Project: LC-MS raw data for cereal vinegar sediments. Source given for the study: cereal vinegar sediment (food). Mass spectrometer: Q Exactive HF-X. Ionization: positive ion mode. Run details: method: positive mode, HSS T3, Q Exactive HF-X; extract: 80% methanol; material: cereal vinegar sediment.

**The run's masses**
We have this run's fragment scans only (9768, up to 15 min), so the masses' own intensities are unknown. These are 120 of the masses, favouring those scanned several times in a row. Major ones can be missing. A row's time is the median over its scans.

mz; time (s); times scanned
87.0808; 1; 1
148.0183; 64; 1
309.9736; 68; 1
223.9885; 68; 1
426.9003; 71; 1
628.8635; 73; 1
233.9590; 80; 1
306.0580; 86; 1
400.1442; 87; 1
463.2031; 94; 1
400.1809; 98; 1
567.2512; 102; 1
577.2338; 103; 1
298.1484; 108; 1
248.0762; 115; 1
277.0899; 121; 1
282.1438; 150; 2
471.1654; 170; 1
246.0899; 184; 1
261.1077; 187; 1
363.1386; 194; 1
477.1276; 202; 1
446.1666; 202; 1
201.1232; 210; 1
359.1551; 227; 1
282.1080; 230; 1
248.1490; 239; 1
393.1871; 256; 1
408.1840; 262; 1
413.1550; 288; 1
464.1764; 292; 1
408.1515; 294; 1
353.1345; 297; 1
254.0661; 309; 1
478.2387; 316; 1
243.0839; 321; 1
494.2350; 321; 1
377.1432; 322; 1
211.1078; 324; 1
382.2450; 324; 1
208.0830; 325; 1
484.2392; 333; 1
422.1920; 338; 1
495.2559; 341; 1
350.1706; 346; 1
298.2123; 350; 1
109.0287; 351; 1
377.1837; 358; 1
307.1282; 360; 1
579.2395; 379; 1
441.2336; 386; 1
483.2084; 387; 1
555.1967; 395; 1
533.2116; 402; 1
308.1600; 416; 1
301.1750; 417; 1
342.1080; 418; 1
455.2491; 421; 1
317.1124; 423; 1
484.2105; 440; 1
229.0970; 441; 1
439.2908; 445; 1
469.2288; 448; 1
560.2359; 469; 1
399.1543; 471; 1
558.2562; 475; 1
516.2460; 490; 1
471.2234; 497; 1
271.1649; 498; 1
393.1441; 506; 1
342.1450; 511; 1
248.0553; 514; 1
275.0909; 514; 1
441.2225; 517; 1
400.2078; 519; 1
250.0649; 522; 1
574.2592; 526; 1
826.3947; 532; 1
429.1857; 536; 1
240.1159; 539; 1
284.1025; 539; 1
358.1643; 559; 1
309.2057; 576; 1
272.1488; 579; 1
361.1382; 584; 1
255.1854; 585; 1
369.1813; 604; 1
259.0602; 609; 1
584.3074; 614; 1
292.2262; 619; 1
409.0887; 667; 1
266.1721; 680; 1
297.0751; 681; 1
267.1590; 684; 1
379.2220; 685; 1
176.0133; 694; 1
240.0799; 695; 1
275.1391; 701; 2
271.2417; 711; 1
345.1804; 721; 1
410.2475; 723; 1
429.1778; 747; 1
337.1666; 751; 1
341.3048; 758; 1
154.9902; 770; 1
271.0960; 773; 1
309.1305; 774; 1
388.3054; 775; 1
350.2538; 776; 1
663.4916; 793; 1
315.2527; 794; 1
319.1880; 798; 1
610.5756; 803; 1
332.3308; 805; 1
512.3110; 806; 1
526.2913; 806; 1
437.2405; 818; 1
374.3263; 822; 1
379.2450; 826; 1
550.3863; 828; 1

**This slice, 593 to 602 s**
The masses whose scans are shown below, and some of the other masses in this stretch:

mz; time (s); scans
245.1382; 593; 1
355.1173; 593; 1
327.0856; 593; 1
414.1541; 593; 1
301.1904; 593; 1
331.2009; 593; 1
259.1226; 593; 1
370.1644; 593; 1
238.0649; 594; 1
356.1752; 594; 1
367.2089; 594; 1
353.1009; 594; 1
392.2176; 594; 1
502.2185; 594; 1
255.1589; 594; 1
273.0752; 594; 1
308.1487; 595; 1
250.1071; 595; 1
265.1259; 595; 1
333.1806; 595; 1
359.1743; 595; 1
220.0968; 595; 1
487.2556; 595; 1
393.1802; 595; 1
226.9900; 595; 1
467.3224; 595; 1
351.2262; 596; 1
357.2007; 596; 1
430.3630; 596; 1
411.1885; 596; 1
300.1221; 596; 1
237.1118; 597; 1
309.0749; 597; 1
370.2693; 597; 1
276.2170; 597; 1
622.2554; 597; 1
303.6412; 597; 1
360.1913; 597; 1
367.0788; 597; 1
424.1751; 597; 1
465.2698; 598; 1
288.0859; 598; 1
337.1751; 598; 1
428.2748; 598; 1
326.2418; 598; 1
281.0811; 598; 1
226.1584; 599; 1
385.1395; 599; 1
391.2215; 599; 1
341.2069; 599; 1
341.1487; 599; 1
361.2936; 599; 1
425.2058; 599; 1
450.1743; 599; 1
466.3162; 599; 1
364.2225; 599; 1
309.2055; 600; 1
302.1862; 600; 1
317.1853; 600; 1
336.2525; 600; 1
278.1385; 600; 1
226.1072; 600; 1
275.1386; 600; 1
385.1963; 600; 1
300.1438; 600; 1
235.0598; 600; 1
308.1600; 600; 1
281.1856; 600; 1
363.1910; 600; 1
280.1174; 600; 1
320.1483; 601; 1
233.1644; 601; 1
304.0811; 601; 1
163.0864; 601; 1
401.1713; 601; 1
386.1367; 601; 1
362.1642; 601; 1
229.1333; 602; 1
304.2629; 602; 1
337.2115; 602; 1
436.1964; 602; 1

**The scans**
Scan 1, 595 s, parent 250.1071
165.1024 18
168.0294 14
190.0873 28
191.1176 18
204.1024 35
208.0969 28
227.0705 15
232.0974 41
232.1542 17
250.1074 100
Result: The ion is C13H16NO4+. Confidence 0.97.
Assigned peaks:
  m/z 168.0294 C7H6NO4+ (loss of C6H10)
  m/z 190.0873 C11H12NO2+ (loss of C2H4O2)
  m/z 204.1024 C12H14NO2+ (loss of CH2O2)
  m/z 208.0969 C11H14NO3+ (loss of C2H2O)
  m/z 232.0974 C13H14NO3+ (loss of H2O)
  m/z 250.1074 C13H16NO4+ (precursor)

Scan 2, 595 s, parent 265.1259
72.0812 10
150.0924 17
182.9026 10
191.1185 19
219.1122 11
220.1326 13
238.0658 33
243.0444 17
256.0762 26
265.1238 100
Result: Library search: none. No confident formula. By mass alone: 72.0812 C4H10N+.

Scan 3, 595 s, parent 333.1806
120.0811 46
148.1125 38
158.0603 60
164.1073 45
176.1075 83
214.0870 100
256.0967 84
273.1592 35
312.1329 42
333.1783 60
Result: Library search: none. No confident formula. By mass alone: 164.1073 C10H14NO+, 158.0603 C10H8NO+, 148.1125 C10H14N+, 120.0811 C8H10N+. Commonly read as 120.0811 (phenylalanine immonium), though other structures fit.

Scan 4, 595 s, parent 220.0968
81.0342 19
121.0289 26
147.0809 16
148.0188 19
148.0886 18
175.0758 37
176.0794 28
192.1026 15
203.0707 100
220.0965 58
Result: The ion is C12H14NO3+. Confidence 0.99.
Assigned peaks:
  m/z 81.0342 C5H5O+
  m/z 121.0289 C7H5O2+ (loss of C5H9NO)
  m/z 147.0809 C10H11O+ (loss of C2H3NO2)
  m/z 148.0886 C10H12O+•
  m/z 175.0758 C11H11O2+ (loss of CH3NO)
  m/z 192.1026 C11H14NO2+ (loss of CO)
  m/z 203.0707 C12H11O3+ (loss of NH3)
  m/z 220.0965 C12H14NO3+ (precursor)

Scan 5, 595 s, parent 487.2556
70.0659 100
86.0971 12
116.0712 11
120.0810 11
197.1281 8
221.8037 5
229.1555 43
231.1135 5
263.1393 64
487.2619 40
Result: The ion is C25H35N4O6+. Confidence 0.98.
Assigned peaks:
  m/z 70.0659 C4H8N+
  m/z 86.0971 C5H12N+
  m/z 116.0712 C5H10NO2+
  m/z 120.0810 C8H10N+
  m/z 229.1555 C11H21N2O3+
  m/z 231.1135 C13H15N2O2+
  m/z 263.1393 C14H19N2O3+
  m/z 487.2619 C25H35N4O6+ (precursor)

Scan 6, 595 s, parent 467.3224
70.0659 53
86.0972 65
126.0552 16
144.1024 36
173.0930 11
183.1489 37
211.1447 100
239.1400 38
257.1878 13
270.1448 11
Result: Likely formula C24H42N4O5 ([M+H]+, ion C24H43N4O5+). Confidence 0.88.
Assigned peaks:
  m/z 70.0659 C4H8N+
  m/z 86.0972 C5H12N+
  m/z 126.0552 C6H8NO2+
  m/z 144.1024 C7H14NO2+
  m/z 173.0930 C7H13N2O3+
  m/z 211.1447 C11H19N2O2+
  m/z 239.1400 C12H19N2O3+
  m/z 257.1878 C13H25N2O3+

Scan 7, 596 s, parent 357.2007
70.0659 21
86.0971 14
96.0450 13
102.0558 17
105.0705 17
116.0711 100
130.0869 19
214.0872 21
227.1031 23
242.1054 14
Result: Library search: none. Tentative formulas, best first: C17H29N2O6+ 0.12. By mass alone: 130.0869 C6H12NO2+, 116.0711 C5H10NO2+, 105.0705 C8H9+, 102.0558 C4H8NO2+, 96.0450 C5H6NO+, 86.0971 C5H12N+, 70.0659 C4H8N+. Commonly read as 70.0659 (proline immonium), though other structures fit.

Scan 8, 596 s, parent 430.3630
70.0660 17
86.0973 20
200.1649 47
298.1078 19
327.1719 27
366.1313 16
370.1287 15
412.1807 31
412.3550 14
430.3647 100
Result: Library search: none. No confident formula. Precursor loses H2O to 412.3550. By mass alone: 86.0973 C5H12N+. Commonly read as 86.0973 (leucine or isoleucine immonium), though other structures fit.

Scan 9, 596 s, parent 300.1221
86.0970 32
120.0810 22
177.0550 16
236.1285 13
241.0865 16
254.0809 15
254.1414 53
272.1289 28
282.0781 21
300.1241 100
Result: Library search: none. No confident formula. Precursor loses CO to 272.1289, C2H6O to 254.0809. By mass alone: 120.0810 C8H10N+, 86.0970 C5H12N+. Commonly read as 120.0810 (phenylalanine immonium), 86.0970 (leucine or isoleucine immonium), though other structures fit.

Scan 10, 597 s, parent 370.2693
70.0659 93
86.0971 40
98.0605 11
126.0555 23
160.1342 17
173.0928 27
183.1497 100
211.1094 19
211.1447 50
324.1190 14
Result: Likely formula C19H35N3O4 ([M+H]+, ion C19H36N3O4+). Confidence 0.98.
Assigned peaks:
  m/z 70.0659 C4H8N+
  m/z 86.0971 C5H12N+
  m/z 98.0605 C5H8NO+
  m/z 126.0555 C6H8NO2+
  m/z 160.1342 C8H18NO2+
  m/z 173.0928 C7H13N2O3+
  m/z 183.1497 C10H19N2O+
  m/z 211.1094 C10H15N2O3+
  m/z 211.1447 C11H19N2O2+

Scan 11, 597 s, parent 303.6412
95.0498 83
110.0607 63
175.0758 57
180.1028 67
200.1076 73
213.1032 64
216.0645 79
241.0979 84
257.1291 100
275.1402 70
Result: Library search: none. No confident formula. By mass alone: 95.0498 C6H7O+.

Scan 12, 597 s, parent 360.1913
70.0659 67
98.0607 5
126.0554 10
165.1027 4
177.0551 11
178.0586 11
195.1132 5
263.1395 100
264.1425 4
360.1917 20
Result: Tentatively Pro-Pro-Phe, O=C(O)C(Cc1ccccc1)NC(=O)C1CCCN1C(=O)C1CCCN1 or a related isomer (C19H25N3O4, [M+H]+). Confidence 0.52.
Assigned peaks:
  m/z 70.0659 C4H8N+
  m/z 98.0607 C5H8NO+
  m/z 126.0554 C6H8NO2+
  m/z 177.0551 C10H9O3+
  m/z 195.1132 C10H15N2O2+
  m/z 263.1395 C14H19N2O3+ (loss of C5H7NO)
  m/z 360.1917 C19H26N3O4+ (precursor)
Candidates for C19H25N3O4 [M+H]+, with the chance of each:
  Pro-Pro-Phe, O=C(O)C(Cc1ccccc1)NC(=O)C1CCCN1C(=O)C1CCCN1: 33%
  Pro-Phe-Pro, O=C(NC(Cc1ccccc1)C(=O)N1CCCC1C(=O)O)C1CCCN1: 4%
  not listed: 63%

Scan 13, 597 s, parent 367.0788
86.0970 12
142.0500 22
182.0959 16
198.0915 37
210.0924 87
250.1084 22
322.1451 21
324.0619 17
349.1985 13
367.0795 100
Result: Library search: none. No confident formula. By mass alone: 142.0500 C6H8NO3+, 86.0970 C5H12N+.

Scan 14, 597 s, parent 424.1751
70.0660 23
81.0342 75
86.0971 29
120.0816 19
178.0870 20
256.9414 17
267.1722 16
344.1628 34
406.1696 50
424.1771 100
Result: Best ion formula, uncertain: C24H26NO6+. Confidence 0.57.
Assigned peaks:
  m/z 70.0660 C4H8N+
  m/z 81.0342 C5H5O+
  m/z 86.0971 C5H12N+
  m/z 120.0816 C8H10N+
  m/z 178.0870 C10H12NO2+
  m/z 344.1628 C20H24O5+•
  m/z 424.1771 C24H26NO6+ (precursor)

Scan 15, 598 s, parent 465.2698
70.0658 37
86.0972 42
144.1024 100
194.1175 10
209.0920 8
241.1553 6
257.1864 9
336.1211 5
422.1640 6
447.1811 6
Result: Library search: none. No confident formula. By mass alone: 144.1024 C7H14NO2+, 86.0972 C5H12N+, 70.0658 C4H8N+. Commonly read as 86.0972 (leucine or isoleucine immonium), 70.0658 (proline immonium), though other structures fit.

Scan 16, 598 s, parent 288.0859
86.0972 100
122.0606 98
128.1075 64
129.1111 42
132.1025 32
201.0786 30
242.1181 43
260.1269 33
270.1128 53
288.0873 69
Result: Likely formula C15H13NO5 ([M+H]+, ion C15H14NO5+).

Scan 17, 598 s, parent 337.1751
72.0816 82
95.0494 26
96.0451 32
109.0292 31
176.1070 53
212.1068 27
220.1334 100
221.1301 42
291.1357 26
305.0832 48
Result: Best ion formula, uncertain: C17H25N2O5+. Another ion of the same compound would help confirm this. Confidence 0.61.
Assigned peaks:
  m/z 72.0816 C4H10N+
  m/z 95.0494 C6H7O+
  m/z 96.0451 C5H6NO+
  m/z 109.0292 C6H5O2+
  m/z 176.1070 C11H14NO+
  m/z 220.1334 C13H18NO2+
  m/z 221.1301 C12H17N2O2+
  m/z 291.1357 C15H19N2O4+ (loss of C2H6O)

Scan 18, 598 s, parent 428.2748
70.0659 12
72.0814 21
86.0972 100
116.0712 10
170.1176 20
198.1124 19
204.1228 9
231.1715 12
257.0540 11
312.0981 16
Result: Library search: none. Tentative formulas, best first: C21H38N3O6+ 0.15. By mass alone: 116.0712 C5H10NO2+, 86.0972 C5H12N+, 72.0814 C4H10N+, 70.0659 C4H8N+. Commonly read as 86.0972 (leucine or isoleucine immonium), though other structures fit.

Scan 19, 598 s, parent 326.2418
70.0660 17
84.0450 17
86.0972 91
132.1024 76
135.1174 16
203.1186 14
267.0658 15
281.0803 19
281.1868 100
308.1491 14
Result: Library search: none. No confident formula. By mass alone: 132.1024 C6H14NO2+, 86.0972 C5H12N+, 84.0450 C4H6NO+. Commonly read as 86.0972 (leucine or isoleucine immonium), 84.0450 (glutamate or glutamine fragment), though other structures fit.

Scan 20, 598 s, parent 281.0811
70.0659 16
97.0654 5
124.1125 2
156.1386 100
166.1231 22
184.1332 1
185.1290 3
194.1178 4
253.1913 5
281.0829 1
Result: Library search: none. No confident formula. By mass alone: 70.0659 C4H8N+. Commonly read as 70.0659 (proline immonium), though other structures fit.

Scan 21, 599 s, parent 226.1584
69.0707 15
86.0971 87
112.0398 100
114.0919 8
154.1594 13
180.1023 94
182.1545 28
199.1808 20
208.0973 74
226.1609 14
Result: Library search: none. No confident formula. By mass alone: 86.0971 C5H12N+, 69.0707 C5H9+.

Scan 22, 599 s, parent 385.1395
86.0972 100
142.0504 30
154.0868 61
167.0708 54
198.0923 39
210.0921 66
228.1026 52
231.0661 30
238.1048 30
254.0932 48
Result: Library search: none. Tentative formulas, best first: C20H21N2O6+ 0.26. By mass alone: 154.0868 C8H12NO2+, 142.0504 C6H8NO3+, 86.0972 C5H12N+. Commonly read as 86.0972 (leucine or isoleucine immonium), though other structures fit.

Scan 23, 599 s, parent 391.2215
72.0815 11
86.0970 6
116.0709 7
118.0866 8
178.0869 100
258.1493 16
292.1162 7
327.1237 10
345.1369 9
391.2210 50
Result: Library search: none. Tentative formulas, best first: C21H31N2O5+ 0.12. By mass alone: 118.0866 C5H12NO2+, 116.0709 C5H10NO2+, 86.0970 C5H12N+, 72.0815 C4H10N+.

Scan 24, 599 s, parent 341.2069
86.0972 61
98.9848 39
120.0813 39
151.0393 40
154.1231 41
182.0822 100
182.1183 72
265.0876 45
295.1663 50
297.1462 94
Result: Likely formula C17H28N2O5 ([M+H]+, ion C17H29N2O5+). Confidence 0.80.
Assigned peaks:
  m/z 86.0972 C5H12N+
  m/z 120.0813 C8H10N+
  m/z 151.0393 C8H7O3+
  m/z 154.1231 C9H16NO+
  m/z 182.0822 C9H12NO3+
  m/z 182.1183 C10H16NO2+
  m/z 295.1663 C15H23N2O4+ (loss of C2H6O)
  m/z 297.1462 C14H21N2O5+ (loss of C3H8)

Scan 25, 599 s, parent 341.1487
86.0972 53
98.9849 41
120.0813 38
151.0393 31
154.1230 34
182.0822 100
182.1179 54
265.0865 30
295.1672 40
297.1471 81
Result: Best ion formula, uncertain: C19H21N2O4+. Confidence 0.56.
Assigned peaks:
  m/z 86.0972 C5H12N+
  m/z 120.0813 C8H10N+
  m/z 151.0393 C8H7O3+
  m/z 154.1230 C9H16NO+
  m/z 182.0822 C9H12NO3+
  m/z 182.1179 C10H16NO2+
  m/z 265.0865 C17H13O3+ (loss of C2H8N2O)

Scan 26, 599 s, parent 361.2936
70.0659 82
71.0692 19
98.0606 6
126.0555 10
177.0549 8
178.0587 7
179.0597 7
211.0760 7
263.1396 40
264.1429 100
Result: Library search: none. No confident formula. By mass alone: 126.0555 C6H8NO2+, 98.0606 C5H8NO+, 70.0659 C4H8N+. Commonly read as 70.0659 (proline immonium), though other structures fit.

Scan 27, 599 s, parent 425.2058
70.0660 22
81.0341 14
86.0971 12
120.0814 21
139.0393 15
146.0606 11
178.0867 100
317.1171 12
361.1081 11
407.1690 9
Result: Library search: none. Tentative formulas, best first: C16H33N4O7S+ 0.09. By mass alone: 139.0393 C7H7O3+, 120.0814 C8H10N+, 86.0971 C5H12N+, 81.0341 C5H5O+. Commonly read as 120.0814 (phenylalanine immonium), though other structures fit.

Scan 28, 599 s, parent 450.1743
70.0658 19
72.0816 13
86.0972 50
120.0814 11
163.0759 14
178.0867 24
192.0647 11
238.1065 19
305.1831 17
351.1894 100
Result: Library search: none. No confident formula. By mass alone: 120.0814 C8H10N+, 86.0972 C5H12N+, 72.0816 C4H10N+, 70.0658 C4H8N+. Commonly read as 86.0972 (leucine or isoleucine immonium), 70.0658 (proline immonium), though other structures fit.

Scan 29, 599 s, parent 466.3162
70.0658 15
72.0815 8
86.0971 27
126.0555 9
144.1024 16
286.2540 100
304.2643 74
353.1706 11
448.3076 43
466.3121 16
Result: The ion is C26H44NO6+. Confidence 1.00.
Assigned peaks:
  m/z 70.0658 C4H8N+
  m/z 72.0815 C4H10N+
  m/z 86.0971 C5H12N+
  m/z 126.0555 C6H8NO2+
  m/z 144.1024 C7H14NO2+
  m/z 286.2540 C20H32N+
  m/z 304.2643 C20H34NO+
  m/z 448.3076 C26H42NO5+ (loss of H2O)

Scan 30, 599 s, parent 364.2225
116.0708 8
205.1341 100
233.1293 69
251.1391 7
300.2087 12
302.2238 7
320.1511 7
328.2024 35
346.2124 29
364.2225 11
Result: Likely formula C19H29N3O4 ([M+H]+, ion C19H30N3O4+). Confidence 0.84.
Assigned peaks:
  m/z 116.0708 C5H10NO2+
  m/z 205.1341 C12H17N2O+
  m/z 233.1293 C13H17N2O2+
  m/z 300.2087 C18H26N3O+ (loss of CH2O2 + H2O)
  m/z 302.2238 C18H28N3O+ (loss of CH2O3)
  m/z 328.2024 C19H26N3O2+ (loss of 2 H2O)
  m/z 364.2225 C19H30N3O4+ (precursor)

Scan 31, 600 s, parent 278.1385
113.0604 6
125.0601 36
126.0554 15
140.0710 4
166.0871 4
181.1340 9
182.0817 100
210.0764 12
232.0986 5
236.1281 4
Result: The ion is C15H20NO4+. Confidence 1.00.
Assigned peaks:
  m/z 113.0604 C6H9O2+
  m/z 125.0601 C7H9O2+
  m/z 126.0554 C6H8NO2+
  m/z 140.0710 C7H10NO2+
  m/z 166.0871 C9H12NO2+
  m/z 182.0817 C9H12NO3+ (loss of C6H8O)
  m/z 210.0764 C10H12NO4+ (loss of C5H8)
  m/z 232.0986 C13H14NO3+ (loss of C2H6O)

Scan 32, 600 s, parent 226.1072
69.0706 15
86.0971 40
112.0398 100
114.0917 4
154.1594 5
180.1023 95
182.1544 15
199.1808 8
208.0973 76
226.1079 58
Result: The ion is C11H16NO4+. Confidence 1.00.
Assigned peaks:
  m/z 69.0706 C5H9+
  m/z 86.0971 C5H12N+
  m/z 112.0398 C5H6NO2+
  m/z 180.1023 C10H14NO2+ (loss of CH2O2)
  m/z 208.0973 C11H14NO3+ (loss of H2O)
  m/z 226.1079 C11H16NO4+ (precursor)

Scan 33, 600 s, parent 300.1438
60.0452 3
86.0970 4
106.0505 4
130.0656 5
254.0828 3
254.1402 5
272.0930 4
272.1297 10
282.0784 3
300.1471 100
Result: Best ion formula, uncertain: C14H22NO6+. Confidence 0.78.
Assigned peaks:
  m/z 60.0452 C2H6NO+
  m/z 86.0970 C5H12N+
  m/z 106.0505 C3H8NO3+
  m/z 130.0656 C9H8N+
  m/z 254.1402 C13H20NO4+ (loss of CH2O2)
  m/z 300.1471 C14H22NO6+ (precursor)

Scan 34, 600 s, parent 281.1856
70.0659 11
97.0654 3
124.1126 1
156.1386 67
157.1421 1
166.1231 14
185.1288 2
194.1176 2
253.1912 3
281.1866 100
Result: The ion is C15H25N2O3+. Confidence 0.95. Likely class: Carboxylic acids and derivatives.
Assigned peaks:
  m/z 70.0659 C4H8N+
  m/z 97.0654 C6H9O+
  m/z 156.1386 C9H18NO+
  m/z 166.1231 C10H16NO+
  m/z 253.1912 C14H25N2O2+ (loss of CO)
  m/z 281.1866 C15H25N2O3+ (precursor)

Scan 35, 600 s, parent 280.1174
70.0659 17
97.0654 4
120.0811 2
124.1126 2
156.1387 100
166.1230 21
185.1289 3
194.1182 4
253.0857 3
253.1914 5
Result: Likely formula C14H17NO5 ([M+H]+, ion C14H18NO5+).

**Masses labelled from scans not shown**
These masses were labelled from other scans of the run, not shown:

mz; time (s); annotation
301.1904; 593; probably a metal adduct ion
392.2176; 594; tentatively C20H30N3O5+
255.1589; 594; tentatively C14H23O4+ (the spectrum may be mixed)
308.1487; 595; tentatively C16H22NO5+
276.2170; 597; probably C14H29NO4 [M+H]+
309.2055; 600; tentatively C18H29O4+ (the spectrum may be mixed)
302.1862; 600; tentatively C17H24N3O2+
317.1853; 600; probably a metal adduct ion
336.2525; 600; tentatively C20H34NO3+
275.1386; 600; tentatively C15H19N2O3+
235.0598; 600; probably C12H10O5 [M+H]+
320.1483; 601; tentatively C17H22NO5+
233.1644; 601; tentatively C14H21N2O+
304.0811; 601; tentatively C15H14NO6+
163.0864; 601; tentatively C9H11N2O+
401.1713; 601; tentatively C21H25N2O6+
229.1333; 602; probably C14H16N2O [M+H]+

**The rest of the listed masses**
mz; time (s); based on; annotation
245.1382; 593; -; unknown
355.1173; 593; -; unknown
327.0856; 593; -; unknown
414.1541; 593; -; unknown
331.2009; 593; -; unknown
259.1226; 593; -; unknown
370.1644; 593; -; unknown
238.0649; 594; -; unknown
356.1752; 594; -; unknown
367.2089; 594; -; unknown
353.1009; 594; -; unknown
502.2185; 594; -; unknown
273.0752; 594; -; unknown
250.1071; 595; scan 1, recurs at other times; C13H16NO4+ (perhaps background, or a peak's tail)
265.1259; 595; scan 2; unknown
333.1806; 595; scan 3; unknown
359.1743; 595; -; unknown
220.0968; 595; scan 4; C12H14NO3+
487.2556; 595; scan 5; C25H35N4O6+
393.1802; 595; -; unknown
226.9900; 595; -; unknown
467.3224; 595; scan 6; probably C24H42N4O5 [M+H]+
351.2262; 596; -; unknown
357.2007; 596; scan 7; unknown
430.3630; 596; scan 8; unknown
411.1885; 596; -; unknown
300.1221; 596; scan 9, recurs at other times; unknown (perhaps background, or a peak's tail)
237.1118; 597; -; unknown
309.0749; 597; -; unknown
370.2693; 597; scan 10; probably C19H35N3O4 [M+H]+
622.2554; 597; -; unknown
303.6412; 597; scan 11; unknown
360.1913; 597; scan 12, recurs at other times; tentatively Pro-Pro-Phe or an isomer, C19H25N3O4 [M+H]+ (perhaps background, or a peak's tail)
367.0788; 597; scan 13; unknown
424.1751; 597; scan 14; tentatively C24H26NO6+
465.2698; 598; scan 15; unknown
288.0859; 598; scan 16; probably C15H13NO5 [M+H]+
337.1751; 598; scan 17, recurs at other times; tentatively C17H25N2O5+ (perhaps background, or a peak's tail)
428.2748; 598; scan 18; unknown
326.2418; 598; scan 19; unknown
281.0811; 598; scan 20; unknown
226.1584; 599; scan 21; unknown
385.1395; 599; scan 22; unknown
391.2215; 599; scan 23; unknown
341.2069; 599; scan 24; probably C17H28N2O5 [M+H]+
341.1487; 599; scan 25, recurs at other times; tentatively C19H21N2O4+ (perhaps background, or a peak's tail)
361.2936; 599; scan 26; unknown
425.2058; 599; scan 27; unknown
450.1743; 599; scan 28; unknown
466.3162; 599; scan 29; C26H44NO6+
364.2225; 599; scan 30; probably C19H29N3O4 [M+H]+
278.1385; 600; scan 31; C15H20NO4+
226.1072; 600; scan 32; C11H16NO4+
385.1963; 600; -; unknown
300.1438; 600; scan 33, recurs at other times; tentatively C14H22NO6+ (perhaps background, or a peak's tail)
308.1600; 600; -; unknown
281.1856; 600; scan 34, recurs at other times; C15H25N2O3+ (perhaps background, or a peak's tail)
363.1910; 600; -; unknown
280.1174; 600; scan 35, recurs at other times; probably C14H17NO5 [M+H]+ (perhaps background, or a peak's tail)
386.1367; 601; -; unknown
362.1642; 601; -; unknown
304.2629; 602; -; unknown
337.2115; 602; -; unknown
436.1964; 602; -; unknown